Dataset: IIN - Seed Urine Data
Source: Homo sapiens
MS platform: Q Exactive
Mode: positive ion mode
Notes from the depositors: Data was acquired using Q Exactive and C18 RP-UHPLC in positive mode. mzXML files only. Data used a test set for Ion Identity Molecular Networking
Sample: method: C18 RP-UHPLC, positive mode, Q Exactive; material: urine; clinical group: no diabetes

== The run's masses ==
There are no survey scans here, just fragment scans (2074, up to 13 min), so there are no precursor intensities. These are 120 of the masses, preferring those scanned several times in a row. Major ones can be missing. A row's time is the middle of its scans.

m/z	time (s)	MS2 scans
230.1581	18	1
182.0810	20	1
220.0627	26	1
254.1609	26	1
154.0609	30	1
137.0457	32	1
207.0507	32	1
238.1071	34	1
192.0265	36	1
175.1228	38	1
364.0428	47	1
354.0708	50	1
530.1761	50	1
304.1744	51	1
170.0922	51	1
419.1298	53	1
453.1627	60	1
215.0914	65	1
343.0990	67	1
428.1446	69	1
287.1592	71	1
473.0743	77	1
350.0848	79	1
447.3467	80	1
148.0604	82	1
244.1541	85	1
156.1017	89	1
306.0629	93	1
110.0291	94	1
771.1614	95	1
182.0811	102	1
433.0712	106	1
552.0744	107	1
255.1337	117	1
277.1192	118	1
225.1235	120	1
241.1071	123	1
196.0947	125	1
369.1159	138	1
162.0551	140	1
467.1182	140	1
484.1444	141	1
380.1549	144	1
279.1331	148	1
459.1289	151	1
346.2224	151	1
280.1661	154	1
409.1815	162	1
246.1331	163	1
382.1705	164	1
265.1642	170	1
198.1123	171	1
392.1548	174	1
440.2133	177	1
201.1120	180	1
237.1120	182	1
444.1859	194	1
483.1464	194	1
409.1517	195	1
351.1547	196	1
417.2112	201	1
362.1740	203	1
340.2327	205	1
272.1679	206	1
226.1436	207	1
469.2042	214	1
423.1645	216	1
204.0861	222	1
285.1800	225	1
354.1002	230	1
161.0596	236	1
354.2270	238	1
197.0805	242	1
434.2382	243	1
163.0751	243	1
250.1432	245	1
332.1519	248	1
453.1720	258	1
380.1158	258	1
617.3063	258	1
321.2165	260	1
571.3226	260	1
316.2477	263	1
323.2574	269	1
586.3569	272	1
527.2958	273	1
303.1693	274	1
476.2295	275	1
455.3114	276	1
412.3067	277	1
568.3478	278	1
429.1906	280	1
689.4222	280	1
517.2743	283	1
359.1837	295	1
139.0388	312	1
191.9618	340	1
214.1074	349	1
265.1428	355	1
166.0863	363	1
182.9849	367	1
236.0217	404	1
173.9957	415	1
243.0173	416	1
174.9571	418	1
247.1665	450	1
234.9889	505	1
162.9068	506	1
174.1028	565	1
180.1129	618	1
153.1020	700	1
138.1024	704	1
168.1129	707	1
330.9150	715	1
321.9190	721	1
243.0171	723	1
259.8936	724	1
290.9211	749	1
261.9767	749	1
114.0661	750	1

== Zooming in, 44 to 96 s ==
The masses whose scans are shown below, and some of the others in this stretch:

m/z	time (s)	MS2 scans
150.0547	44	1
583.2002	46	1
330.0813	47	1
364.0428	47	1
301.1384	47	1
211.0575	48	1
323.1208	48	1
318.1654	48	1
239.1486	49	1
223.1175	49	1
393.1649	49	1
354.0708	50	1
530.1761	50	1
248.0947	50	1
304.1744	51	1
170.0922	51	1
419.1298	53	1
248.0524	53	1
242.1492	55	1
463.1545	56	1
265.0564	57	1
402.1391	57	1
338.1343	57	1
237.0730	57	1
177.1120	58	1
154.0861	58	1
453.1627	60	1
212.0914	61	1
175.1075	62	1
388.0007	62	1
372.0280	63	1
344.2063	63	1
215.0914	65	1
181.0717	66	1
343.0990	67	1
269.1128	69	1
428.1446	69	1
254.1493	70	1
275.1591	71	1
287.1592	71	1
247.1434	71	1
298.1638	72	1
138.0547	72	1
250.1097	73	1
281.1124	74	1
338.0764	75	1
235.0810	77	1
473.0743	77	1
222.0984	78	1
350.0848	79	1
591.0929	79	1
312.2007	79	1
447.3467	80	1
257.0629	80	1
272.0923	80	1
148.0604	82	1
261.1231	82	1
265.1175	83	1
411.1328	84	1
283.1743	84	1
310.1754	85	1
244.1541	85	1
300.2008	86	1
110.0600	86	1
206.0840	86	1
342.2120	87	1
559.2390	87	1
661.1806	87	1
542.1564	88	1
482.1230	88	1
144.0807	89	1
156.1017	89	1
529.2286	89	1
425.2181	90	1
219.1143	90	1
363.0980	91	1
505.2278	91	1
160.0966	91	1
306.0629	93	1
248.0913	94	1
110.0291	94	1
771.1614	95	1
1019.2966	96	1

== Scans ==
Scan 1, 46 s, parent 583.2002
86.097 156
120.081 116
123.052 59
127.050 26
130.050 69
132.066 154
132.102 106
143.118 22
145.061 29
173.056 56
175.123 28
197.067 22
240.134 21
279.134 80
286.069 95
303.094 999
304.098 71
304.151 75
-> Ion C26H32N4NaO10+, likely [2M+Na]+ of C13H16N2O5; structure open. Class: Carboxylic acids and derivatives. This ion alone may not settle the call.
Fragment ions:
- 86.097 C5H12N+
- 120.081 C8H10N+
- 123.052 C4H8N2NaO+
- 130.050 C5H8NO3+
- 132.066 C5H10NO3+
- 132.102 C6H14NO2+
- 173.056 C6H9N2O4+
- 279.134 C14H19N2O4+
- 286.069 C13H13NNaO5+

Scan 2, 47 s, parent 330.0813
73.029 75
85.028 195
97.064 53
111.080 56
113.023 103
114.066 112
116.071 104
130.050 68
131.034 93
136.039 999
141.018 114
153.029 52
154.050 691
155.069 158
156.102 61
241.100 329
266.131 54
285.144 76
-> Ion C13H16NO9+, likely [M+H]+ of C13H15NO9; structure open. Class: Organooxygen compounds.
Fragment ions:
- 73.029 C3H5O2+
- 85.028 C4H5O2+
- 97.064 C6H9O+
- 111.080 C7H11O+
- 113.023 C5H5O3+
- 116.071 C5H10NO2+
- 130.050 C5H8NO3+
- 131.034 C5H7O4+
- 136.039 C7H6NO2+
- 141.018 C6H5O4+
- 154.050 C7H8NO3+

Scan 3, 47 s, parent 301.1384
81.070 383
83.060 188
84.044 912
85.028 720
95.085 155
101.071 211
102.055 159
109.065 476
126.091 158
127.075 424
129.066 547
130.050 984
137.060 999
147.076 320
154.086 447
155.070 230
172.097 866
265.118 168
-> Ion C13H21N2O6+, likely [M+H]+ of C13H20N2O6; structure open. Class: Carboxylic acids and derivatives.
Fragment ions:
- 81.070 C6H9+
- 83.060 C4H7N2+
- 84.044 C4H6NO+
- 85.028 C4H5O2+
- 95.085 C7H11+
- 101.071 C4H9N2O+
- 102.055 C4H8NO2+
- 109.065 C7H9O+
- 126.091 C7H12NO+
- 127.075 C7H11O2+
- 129.066 C5H9N2O2+
- 130.050 C5H8NO3+
- 137.060 C8H9O2+
- 147.076 C5H11N2O3+
- 154.086 C8H12NO2+
- 155.070 C8H11O3+
- 172.097 C8H14NO3+
- 265.118 C13H17N2O4+ (loss of 2 H2O)

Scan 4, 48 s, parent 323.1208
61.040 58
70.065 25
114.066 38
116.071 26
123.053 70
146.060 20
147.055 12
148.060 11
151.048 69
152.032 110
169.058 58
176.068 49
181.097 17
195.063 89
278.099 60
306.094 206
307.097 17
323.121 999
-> Comes out with scan 3, and together they fit one molecule, C13H20N2O6, as [M+H]+ there and [M+Na]+ here. That would make the ion C13H20N2NaO6+.
Fragment ions:
- 70.065 C4H8N+
- 116.071 C5H10NO2+
- 123.053 C4H8N2NaO+
- 146.060 C9H8NO+
- 147.055 C8H7N2O+
- 148.060 C5H10NO4+
- 151.048 C5H8N2NaO2+
- 152.032 C5H7NNaO3+
- 169.058 C5H10N2NaO3+
- 176.068 C8H11NNaO2+
- 181.097 C9H13N2O2+
- 195.063 C8H12NaO4+
- 278.099 C12H17NNaO5+ (loss of CH3NO)
- 306.094 C13H17NNaO6+ (loss of NH3)
- 323.121 C13H20N2NaO6+ (precursor)

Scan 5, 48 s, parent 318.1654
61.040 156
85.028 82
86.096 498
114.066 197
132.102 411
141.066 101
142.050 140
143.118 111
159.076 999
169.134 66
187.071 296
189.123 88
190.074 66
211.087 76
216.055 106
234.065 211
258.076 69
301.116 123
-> Ion C13H24N3O6+, likely [M+H]+ of C13H23N3O6; structure open.
Fragment ions:
- 85.028 C4H5O2+
- 86.096 C5H12N+
- 114.066 C4H8N3O+
- 132.102 C6H14NO2+
- 141.066 C6H9N2O2+
- 142.050 C6H8NO3+
- 143.118 C7H15N2O+
- 159.076 C6H11N2O3+
- 169.134 C9H17N2O+
- 187.071 C7H11N2O4+
- 189.123 C8H17N2O3+

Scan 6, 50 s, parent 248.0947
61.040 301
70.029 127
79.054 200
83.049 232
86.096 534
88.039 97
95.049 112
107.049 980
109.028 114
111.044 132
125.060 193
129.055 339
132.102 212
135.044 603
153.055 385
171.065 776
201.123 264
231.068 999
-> Composition C10H18NO4S+; not identified further.
Fragment ions:
- 79.054 C6H7+
- 83.049 C5H7O+
- 95.049 C6H7O+
- 107.049 C7H7O+
- 109.028 C6H5O2+
- 111.044 C6H7O2+
- 125.060 C7H9O2+
- 129.055 C6H9O3+
- 135.044 C8H7O2+
- 153.055 C8H9O3+
- 171.065 C8H11O4+ (loss of C2H7NS)
- 231.068 C10H15O4S+ (loss of NH3)

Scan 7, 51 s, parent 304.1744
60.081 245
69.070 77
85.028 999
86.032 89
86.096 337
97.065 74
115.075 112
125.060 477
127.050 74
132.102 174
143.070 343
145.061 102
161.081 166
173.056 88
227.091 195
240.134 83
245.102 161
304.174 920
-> acylcarnitine; CAR 7:1;O2; C14H25NO6; [M+H]+.
Fragment ions:
- 60.081 C3H10N+
- 69.070 C5H9+
- 85.028 C4H5O2+
- 86.096 C5H12N+
- 97.065 C6H9O+
- 115.075 C6H11O2+
- 125.060 C7H9O2+
- 132.102 C6H14NO2+
- 143.070 C7H11O3+
- 161.081 C7H13O4+
- 227.091 C11H15O5+
- 245.102 C11H17O6+ (loss of C3H9N)
- 304.174 C14H26NO6+ (precursor)

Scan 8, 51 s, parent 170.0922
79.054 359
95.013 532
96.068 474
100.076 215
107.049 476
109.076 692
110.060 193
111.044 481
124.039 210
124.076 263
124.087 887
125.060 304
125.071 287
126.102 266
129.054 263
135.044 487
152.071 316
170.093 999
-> Ion C7H12N3O2+, likely [M+H]+ of C7H11N3O2; structure open.
Ranked candidates:
- 17% 1-Methyl-L-histidine, Cn1cnc(CC(N)C(=O)O)c1 as [M+H]+
- 8% 3-methylhistidine, C[n+]1c[nH]cc1CC(N)C(=O)O as [M+H]+
- 75% other
Fragment ions:
- 79.054 C6H7+ (loss of CH5N3O2)
- 95.013 C5H3O2+ (loss of C2H9N3)
- 100.076 C5H10NO+ (loss of C2H2N2O)
- 109.076 C6H9N2+ (loss of CH3NO2)
- 110.060 C6H8NO+ (loss of CH4N2O)
- 111.044 C6H7O2+ (loss of CH5N3)
- 124.039 C6H6NO2+ (loss of CH6N2)
- 124.087 C6H10N3+ (loss of CH2O2)
- 125.071 C6H9N2O+ (loss of CH3NO)
- 126.102 C6H12N3+ (loss of CO2)
- 170.093 C7H12N3O2+ (precursor)

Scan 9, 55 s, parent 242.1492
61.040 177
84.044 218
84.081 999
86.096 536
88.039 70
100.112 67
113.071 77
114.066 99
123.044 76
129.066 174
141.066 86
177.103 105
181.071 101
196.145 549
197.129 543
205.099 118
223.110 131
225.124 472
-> Ion C11H20N3O3+, likely [M+H]+ of C11H19N3O3; structure open.
Ranked candidates for C11H19N3O3 [M+H]+:
- 19% CC(C)CC1NC(=O)C(CCC(N)=O)NC1=O
- 81% other
Fragment ions:
- 84.044 C4H6NO+
- 84.081 C5H10N+
- 86.096 C5H12N+
- 88.039 C3H6NO2+
- 100.112 C6H14N+
- 113.071 C5H9N2O+
- 114.066 C4H8N3O+
- 123.044 C7H7O2+
- 129.066 C5H9N2O2+
- 141.066 C6H9N2O2+
- 177.103 C10H13N2O+
- 196.145 C10H18N3O+ (loss of CH2O2)
- 197.129 C10H17N2O2+ (loss of CH3NO)
- 225.124 C11H17N2O3+ (loss of NH3)

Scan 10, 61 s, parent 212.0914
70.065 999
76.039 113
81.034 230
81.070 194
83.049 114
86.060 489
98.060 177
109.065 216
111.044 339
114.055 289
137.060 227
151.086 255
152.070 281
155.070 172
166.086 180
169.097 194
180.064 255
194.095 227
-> Composition C10H14NO4+; not identified further.
Fragment ions:
- 70.065 C4H8N+
- 76.039 C2H6NO2+
- 81.034 C5H5O+
- 81.070 C6H9+
- 83.049 C5H7O+
- 86.060 C4H8NO+
- 98.060 C5H8NO+
- 109.065 C7H9O+
- 111.044 C6H7O2+
- 114.055 C5H8NO2+ (loss of C5H6O2)
- 137.060 C8H9O2+ (loss of C2H5NO2)
- 152.070 C8H10NO2+ (loss of C2H4O2)
- 155.070 C8H11O3+ (loss of C2H3NO)
- 166.086 C9H12NO2+ (loss of CH2O2)

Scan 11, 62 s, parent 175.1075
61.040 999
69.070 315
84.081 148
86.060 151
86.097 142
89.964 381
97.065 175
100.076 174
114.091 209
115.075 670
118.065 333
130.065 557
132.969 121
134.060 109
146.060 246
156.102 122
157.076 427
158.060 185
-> Ion C7H15N2O3+, likely [M+H]+ of C7H14N2O3; structure open.
Fragment ions:
- 69.070 C5H9+
- 84.081 C5H10N+ (loss of C2H5NO3)
- 86.060 C4H8NO+ (loss of C3H7NO2)
- 86.097 C5H12N+ (loss of C2H3NO3)
- 97.065 C6H9O+ (loss of CH6N2O2)
- 100.076 C5H10NO+ (loss of C2H5NO2)
- 114.091 C6H12NO+ (loss of CH3NO2)
- 115.075 C6H11O2+ (loss of CH4N2O)

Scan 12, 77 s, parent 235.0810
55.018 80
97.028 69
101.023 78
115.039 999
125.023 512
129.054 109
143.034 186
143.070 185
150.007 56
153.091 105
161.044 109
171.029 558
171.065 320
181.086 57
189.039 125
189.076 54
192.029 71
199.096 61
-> Ion C9H15O7+, likely [M+H]+ of C9H14O7; structure open.
Fragment ions:
- 55.018 C3H3O+
- 97.028 C5H5O2+
- 101.023 C4H5O3+
- 115.039 C5H7O3+
- 125.023 C6H5O3+
- 129.054 C6H9O3+
- 143.034 C6H7O4+ (loss of C3H8O3)
- 143.070 C7H11O3+ (loss of C2H4O4)
- 161.044 C6H9O5+ (loss of C3H6O2)
- 171.029 C7H7O5+
- 171.065 C8H11O4+ (loss of CH2O2 + H2O)
- 189.039 C7H9O6+ (loss of C2H6O)
- 189.076 C8H13O5+ (loss of CH2O2)

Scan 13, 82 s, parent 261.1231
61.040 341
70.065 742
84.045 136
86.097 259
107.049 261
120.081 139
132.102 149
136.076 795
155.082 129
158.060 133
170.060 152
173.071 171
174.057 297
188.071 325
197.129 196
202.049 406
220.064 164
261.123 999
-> [M+H]+ of C14H16N2O3: cyclo(tyrosyl-prolyl), O=C1NC(Cc2ccc(O)cc2)C(=O)N2CCCC12, or an isomer much like it.
Ranked candidates for C14H16N2O3 [M+H]+:
- 33% cyclo(tyrosyl-prolyl), O=C1NC(Cc2ccc(O)cc2)C(=O)N2CCCC12
- 67% other
Fragment ions:
- 70.065 C4H8N+
- 84.045 C4H6NO+
- 86.097 C5H12N+
- 107.049 C7H7O+
- 120.081 C8H10N+
- 136.076 C8H10NO+
- 155.082 C7H11N2O2+
- 158.060 C10H8NO+
- 170.060 C11H8NO+ (loss of C3H9NO2)
- 173.071 C10H9N2O+ (loss of C4H8O2)
- 188.071 C11H10NO2+ (loss of C3H7NO)
- 261.123 C14H17N2O3+ (precursor)

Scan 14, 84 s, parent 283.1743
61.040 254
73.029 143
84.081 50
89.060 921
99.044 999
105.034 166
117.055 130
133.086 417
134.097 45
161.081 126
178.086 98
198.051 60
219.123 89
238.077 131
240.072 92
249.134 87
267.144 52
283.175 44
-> Likely Hexaethylene glycol, OCCOCCOCCOCCOCCOCCO or a close isomer (C12H26O7, [M+H]+).
Ranked candidates for C12H26O7 [M+H]+:
- 48% Hexaethylene glycol, OCCOCCOCCOCCOCCOCCO
- 52% other
Fragment ions:
- 73.029 C3H5O2+
- 89.060 C4H9O2+
- 99.044 C5H7O2+
- 105.034 C7H5O+
- 117.055 C5H9O3+
- 133.086 C6H13O3+
- 219.123 C10H19O5+
- 249.134 C11H21O6+
- 267.144 C11H23O7+ (loss of CH4)
- 283.175 C12H27O7+ (precursor)

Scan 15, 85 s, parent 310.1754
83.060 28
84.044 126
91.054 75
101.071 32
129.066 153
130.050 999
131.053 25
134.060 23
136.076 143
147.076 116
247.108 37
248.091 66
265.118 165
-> Ion formula probably C15H24N3O4+. Class: Carboxylic acids and derivatives.
Fragment ions:
- 84.044 C4H6NO+
- 91.054 C7H7+
- 129.066 C5H9N2O2+
- 130.050 C5H8NO3+
- 136.076 C8H10NO+
- 147.076 C5H11N2O3+
- 265.118 C13H17N2O4+ (loss of C2H7N)

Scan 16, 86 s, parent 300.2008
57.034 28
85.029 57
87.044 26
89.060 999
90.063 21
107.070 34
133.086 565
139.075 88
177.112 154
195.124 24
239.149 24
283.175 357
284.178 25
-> Comes out with scan 14, and the two masses fit one molecule, C12H26O7, as [M+H]+ there and [M+NH4]+ here. [M+NH4]+ of C12H26O7, probably Hexaethylene glycol, OCCOCCOCCOCCOCCOCCO. Class: Organooxygen compounds.
Ranked candidates for C12H26O7 [M+NH4]+:
- 76% Hexaethylene glycol, OCCOCCOCCOCCOCCOCCO
- 24% other
Fragment ions:
- 85.029 C4H5O2+
- 89.060 C4H9O2+ from *CCOCCO
- 133.086 C6H13O3+ from *CCOCCOCCO
- 139.075 C8H11O2+
- 283.175 C12H27O7+ (loss of NH3)

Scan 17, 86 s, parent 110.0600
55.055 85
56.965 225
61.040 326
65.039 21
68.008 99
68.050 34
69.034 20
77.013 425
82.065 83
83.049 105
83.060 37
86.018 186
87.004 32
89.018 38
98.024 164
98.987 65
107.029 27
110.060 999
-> Ion formula probably C6H8NO+. Some main peaks are unassigned, so the spectrum may be mixed.

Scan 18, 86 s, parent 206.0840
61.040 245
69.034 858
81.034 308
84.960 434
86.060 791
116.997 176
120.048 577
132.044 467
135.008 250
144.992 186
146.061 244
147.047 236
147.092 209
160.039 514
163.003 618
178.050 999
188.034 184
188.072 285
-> Ion C8H16NO3S+, likely [M+H]+ of C8H15NO3S; structure open. Some main peaks are unassigned, so the spectrum may be mixed.

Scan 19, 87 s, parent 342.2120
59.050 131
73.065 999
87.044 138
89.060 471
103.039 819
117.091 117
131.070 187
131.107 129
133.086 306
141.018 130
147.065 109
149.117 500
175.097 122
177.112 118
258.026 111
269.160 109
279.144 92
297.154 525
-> Ion C14H32NO8+, likely [M+NH4]+ of C14H28O8; structure open. A better scan would help confirm this.
Fragment ions:
- 59.050 C3H7O+
- 73.065 C4H9O+
- 87.044 C4H7O2+
- 89.060 C4H9O2+
- 103.039 C4H7O3+
- 117.091 C6H13O2+
- 131.070 C6H11O3+
- 131.107 C7H15O2+
- 133.086 C6H13O3+
- 141.018 C6H5O4+
- 147.065 C6H11O4+
- 149.117 C7H17O3+
- 175.097 C8H15O4+
- 177.112 C8H17O4+
- 269.160 C11H25O7+ (loss of C3H7NO)
- 279.144 C12H23O7+
- 297.154 C12H25O8+ (loss of C2H7N)

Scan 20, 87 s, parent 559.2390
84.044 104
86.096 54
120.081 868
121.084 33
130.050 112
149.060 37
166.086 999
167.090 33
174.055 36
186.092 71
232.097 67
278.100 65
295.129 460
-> Small ions: 130.050 C5H8NO3+, 120.081 C8H10N+, 86.096 C5H12N+, 84.044 C4H6NO+. Commonly read as 120.081 (phenylalanine immonium), though other structures fit. Formula: undetermined. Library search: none.

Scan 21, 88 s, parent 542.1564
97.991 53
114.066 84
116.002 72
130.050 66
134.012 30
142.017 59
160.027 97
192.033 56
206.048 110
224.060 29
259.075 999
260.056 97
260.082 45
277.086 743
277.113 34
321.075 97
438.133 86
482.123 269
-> Small ions: 130.050 C5H8NO3+, 114.066 C4H8N3O+. Tentative formulas, best first: C24H29N3NaO8S+ 0.11. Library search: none.

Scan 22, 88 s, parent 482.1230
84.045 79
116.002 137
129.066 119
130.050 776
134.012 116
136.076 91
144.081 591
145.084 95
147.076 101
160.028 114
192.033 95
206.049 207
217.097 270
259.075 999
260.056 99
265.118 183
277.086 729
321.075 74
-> Small ions: 147.076 C5H11N2O3+, 144.081 C10H10N+, 136.076 C8H10NO+, 130.050 C5H8NO3+, 129.066 C5H9N2O2+, 84.045 C4H6NO+. Formula: undetermined. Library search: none.

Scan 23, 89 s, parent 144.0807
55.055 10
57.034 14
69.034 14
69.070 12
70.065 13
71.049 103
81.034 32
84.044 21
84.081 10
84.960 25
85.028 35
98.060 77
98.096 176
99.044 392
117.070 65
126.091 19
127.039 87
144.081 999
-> Ion formula probably C10H10N+. A better scan would help confirm this.

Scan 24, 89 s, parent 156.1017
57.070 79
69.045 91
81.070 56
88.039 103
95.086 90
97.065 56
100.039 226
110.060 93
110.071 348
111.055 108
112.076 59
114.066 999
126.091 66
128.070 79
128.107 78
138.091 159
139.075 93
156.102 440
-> Composition C8H14NO2+; not identified further.

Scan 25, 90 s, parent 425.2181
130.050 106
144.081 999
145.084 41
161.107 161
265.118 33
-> Tentative formulas, best first: C23H29N4O4+ 0.63. The first would be C23H28N4O4 as [M+H]+. Assuming C23H29N4O4+: fragment formulas: 161.107 C10H13N2+, 144.081 C10H10N+, 130.050 C5H8NO3+. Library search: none.

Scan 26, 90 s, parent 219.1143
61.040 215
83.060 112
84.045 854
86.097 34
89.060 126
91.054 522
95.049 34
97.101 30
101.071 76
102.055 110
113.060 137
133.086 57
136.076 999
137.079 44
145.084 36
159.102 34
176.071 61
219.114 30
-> Small ions: 136.076 C8H10NO+, 113.060 C6H9O2+, 102.055 C4H8NO2+, 101.071 C4H9N2O+, 91.054 C7H7+, 89.060 C4H9O2+, 84.045 C4H6NO+, 83.060 C4H7N2+. Commonly read as 136.076 (tyrosine immonium), 91.054 (benzyl or tropylium), 84.045 (glutamate or glutamine fragment), though other structures fit. Formula: undetermined. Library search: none.

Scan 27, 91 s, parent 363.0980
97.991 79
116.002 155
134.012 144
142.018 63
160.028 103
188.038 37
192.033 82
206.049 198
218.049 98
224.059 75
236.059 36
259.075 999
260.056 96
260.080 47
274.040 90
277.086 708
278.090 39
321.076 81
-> Reads as calcium adduct ion (CaC14H19N4O5+).

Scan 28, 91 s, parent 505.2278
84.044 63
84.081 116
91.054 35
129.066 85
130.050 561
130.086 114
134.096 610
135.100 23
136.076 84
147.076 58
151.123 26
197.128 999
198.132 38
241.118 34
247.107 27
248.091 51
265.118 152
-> Small ions: 147.076 C5H11N2O3+, 136.076 C8H10NO+, 134.096 C9H12N+, 130.086 C6H12NO2+, 130.050 C5H8NO3+, 129.066 C5H9N2O2+, 84.081 C5H10N+, 84.044 C4H6NO+. Formula: undetermined. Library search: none.

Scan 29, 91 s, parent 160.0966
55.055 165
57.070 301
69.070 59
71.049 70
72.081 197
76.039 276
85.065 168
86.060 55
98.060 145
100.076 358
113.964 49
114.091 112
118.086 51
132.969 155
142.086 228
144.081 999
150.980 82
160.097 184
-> Ion C7H14NO3+, likely [M+H]+ of C7H13NO3; structure open.
Fragment ions:
- 55.055 C4H7+
- 57.070 C4H9+
- 69.070 C5H9+ (loss of C2H5NO3)
- 71.049 C4H7O+ (loss of C3H7NO2)
- 72.081 C4H10N+ (loss of C3H4O3)
- 76.039 C2H6NO2+ (loss of C5H8O)
- 85.065 C5H9O+ (loss of C2H5NO2)
- 86.060 C4H8NO+ (loss of C3H6O2)
- 98.060 C5H8NO+ (loss of C2H6O2)
- 100.076 C5H10NO+ (loss of C2H4O2)
- 114.091 C6H12NO+ (loss of CH2O2)
- 118.086 C5H12NO2+ (loss of C2H2O)
- 142.086 C7H12NO2+ (loss of H2O)
- 160.097 C7H14NO3+ (precursor)

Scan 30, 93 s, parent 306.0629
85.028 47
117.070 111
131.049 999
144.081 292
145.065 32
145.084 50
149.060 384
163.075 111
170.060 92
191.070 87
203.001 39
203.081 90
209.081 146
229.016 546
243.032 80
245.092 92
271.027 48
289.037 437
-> Ion formula probably C11H16NO7S+.
Fragment ions:
- 85.028 C4H5O2+
- 117.070 C9H9+
- 131.049 C9H7O+
- 149.060 C9H9O2+
- 163.075 C10H11O2+
- 209.081 C11H13O4+ (loss of H3NO3S)
- 229.016 C9H9O5S+ (loss of C2H7NO2)
- 243.032 C10H11O5S+ (loss of CH5NO2)
- 271.027 C11H11O6S+ (loss of H2O + NH3)
- 289.037 C11H13O7S+ (loss of NH3)

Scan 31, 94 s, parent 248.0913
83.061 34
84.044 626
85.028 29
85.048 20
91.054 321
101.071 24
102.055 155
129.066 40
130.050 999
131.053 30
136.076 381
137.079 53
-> [M+H-H2O]+ of C13H15NO5; a weak lead is N-Phenylacetylglutamic acid, O=C(O)CCC(NC(=O)Cc1ccccc1)C(=O)O or something close to it. Class: Carboxylic acids and derivatives.
Ranked candidates for C13H15NO5 [M+H-H2O]+:
- 45% N-Phenylacetylglutamic acid, O=C(O)CCC(NC(=O)Cc1ccccc1)C(=O)O
- 55% other
Fragment ions:
- 84.044 C4H6NO+
- 91.054 C7H7+
- 102.055 C4H8NO2+
- 130.050 C5H8NO3+
- 136.076 C8H10NO+

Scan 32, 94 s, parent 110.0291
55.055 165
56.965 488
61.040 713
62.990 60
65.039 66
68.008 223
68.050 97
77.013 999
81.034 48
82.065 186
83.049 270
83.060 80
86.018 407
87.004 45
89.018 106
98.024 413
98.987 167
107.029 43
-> Formula: undetermined. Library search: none.

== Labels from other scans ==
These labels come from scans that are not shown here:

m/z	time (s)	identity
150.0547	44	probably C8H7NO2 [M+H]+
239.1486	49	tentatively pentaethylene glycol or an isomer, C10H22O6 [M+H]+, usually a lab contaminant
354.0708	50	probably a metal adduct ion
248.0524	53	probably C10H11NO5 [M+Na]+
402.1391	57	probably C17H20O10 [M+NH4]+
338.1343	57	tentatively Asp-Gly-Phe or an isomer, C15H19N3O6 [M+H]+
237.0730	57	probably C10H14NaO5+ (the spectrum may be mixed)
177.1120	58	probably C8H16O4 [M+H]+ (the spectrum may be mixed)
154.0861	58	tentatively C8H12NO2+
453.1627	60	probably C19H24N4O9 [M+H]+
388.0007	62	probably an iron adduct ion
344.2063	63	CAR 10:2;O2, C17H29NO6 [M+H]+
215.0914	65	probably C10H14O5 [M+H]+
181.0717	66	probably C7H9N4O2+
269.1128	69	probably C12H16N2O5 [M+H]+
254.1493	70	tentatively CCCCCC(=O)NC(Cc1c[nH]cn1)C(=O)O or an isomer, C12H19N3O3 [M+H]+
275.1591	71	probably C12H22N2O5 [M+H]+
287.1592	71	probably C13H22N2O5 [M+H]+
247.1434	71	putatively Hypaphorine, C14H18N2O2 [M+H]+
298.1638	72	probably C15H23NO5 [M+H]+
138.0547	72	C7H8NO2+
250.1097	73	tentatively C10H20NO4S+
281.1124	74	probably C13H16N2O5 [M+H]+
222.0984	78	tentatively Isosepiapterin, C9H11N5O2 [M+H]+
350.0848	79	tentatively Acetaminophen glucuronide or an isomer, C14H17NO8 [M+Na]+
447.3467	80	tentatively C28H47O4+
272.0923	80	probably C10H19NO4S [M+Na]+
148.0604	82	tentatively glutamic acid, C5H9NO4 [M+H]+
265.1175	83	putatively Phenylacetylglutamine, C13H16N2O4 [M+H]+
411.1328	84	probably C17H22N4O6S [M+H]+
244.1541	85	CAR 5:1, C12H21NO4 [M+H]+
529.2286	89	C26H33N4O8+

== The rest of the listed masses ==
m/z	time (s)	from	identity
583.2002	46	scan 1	probably C13H16N2O5 [2M+Na]+
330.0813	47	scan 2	probably C13H15NO9 [M+H]+
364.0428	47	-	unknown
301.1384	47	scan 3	probably C13H20N2O6 [M+H]+
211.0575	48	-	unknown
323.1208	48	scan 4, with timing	probably [M+Na]+ of the molecule that gives 301.1384 (C13H20N2O6)
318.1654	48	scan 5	probably C13H23N3O6 [M+H]+
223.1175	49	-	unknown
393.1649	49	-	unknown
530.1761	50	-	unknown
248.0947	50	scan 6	C10H18NO4S+
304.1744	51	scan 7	CAR 7:1;O2, C14H25NO6 [M+H]+
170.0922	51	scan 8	probably C7H11N3O2 [M+H]+
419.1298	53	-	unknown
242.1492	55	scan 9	probably C11H19N3O3 [M+H]+
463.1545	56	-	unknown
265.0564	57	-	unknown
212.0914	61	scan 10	C10H14NO4+
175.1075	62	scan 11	probably C7H14N2O3 [M+H]+
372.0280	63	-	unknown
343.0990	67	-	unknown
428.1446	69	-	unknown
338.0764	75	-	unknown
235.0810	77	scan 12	probably C9H14O7 [M+H]+
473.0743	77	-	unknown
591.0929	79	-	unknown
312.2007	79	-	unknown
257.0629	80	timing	probably [M+Na]+ of the molecule that gives 235.0810 (C9H14O7)
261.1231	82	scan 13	cyclo(tyrosyl-prolyl) or an isomer, C14H16N2O3 [M+H]+
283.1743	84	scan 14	likely Hexaethylene glycol or an isomer, C12H26O7 [M+H]+, usually a lab contaminant
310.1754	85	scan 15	tentatively C15H24N3O4+
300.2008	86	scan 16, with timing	probably [M+NH4]+ of the molecule that gives 283.1743 (likely Hexaethylene glycol or an isomer), usually a lab contaminant
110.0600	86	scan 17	tentatively C6H8NO+ (the spectrum may be mixed)
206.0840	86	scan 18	probably C8H15NO3S [M+H]+ (the spectrum may be mixed)
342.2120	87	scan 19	probably C14H28O8 [M+NH4]+
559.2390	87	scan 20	unknown
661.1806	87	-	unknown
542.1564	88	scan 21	unknown
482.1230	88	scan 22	unknown
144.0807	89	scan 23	tentatively C10H10N+
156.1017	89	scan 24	probably C8H14NO2+
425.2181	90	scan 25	unknown
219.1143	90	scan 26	unknown
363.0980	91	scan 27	probably a calcium adduct ion
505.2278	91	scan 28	unknown
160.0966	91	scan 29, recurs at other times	probably C7H13NO3 [M+H]+ (perhaps background, or a peak's tail)
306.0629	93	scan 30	tentatively C11H16NO7S+
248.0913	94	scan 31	tentatively N-Phenylacetylglutamic acid or an isomer, C13H15NO5 [M+H-H2O]+
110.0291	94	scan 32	unknown
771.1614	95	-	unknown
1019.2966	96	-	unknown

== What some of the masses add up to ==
- At 47 s, 2 masses probably come from one molecule, C13H20N2O6: 301.1384 [M+H]+ and 323.1208 [M+Na]+.
- At 77 s, 2 masses probably come from one molecule, C9H14O7: 235.0810 [M+H]+ and 257.0629 [M+Na]+.
- At 84 s, 2 masses probably come from one molecule, likely Hexaethylene glycol or an isomer (C12H26O7), usually a lab contaminant: 283.1743 [M+H]+ and 300.2008 [M+NH4]+.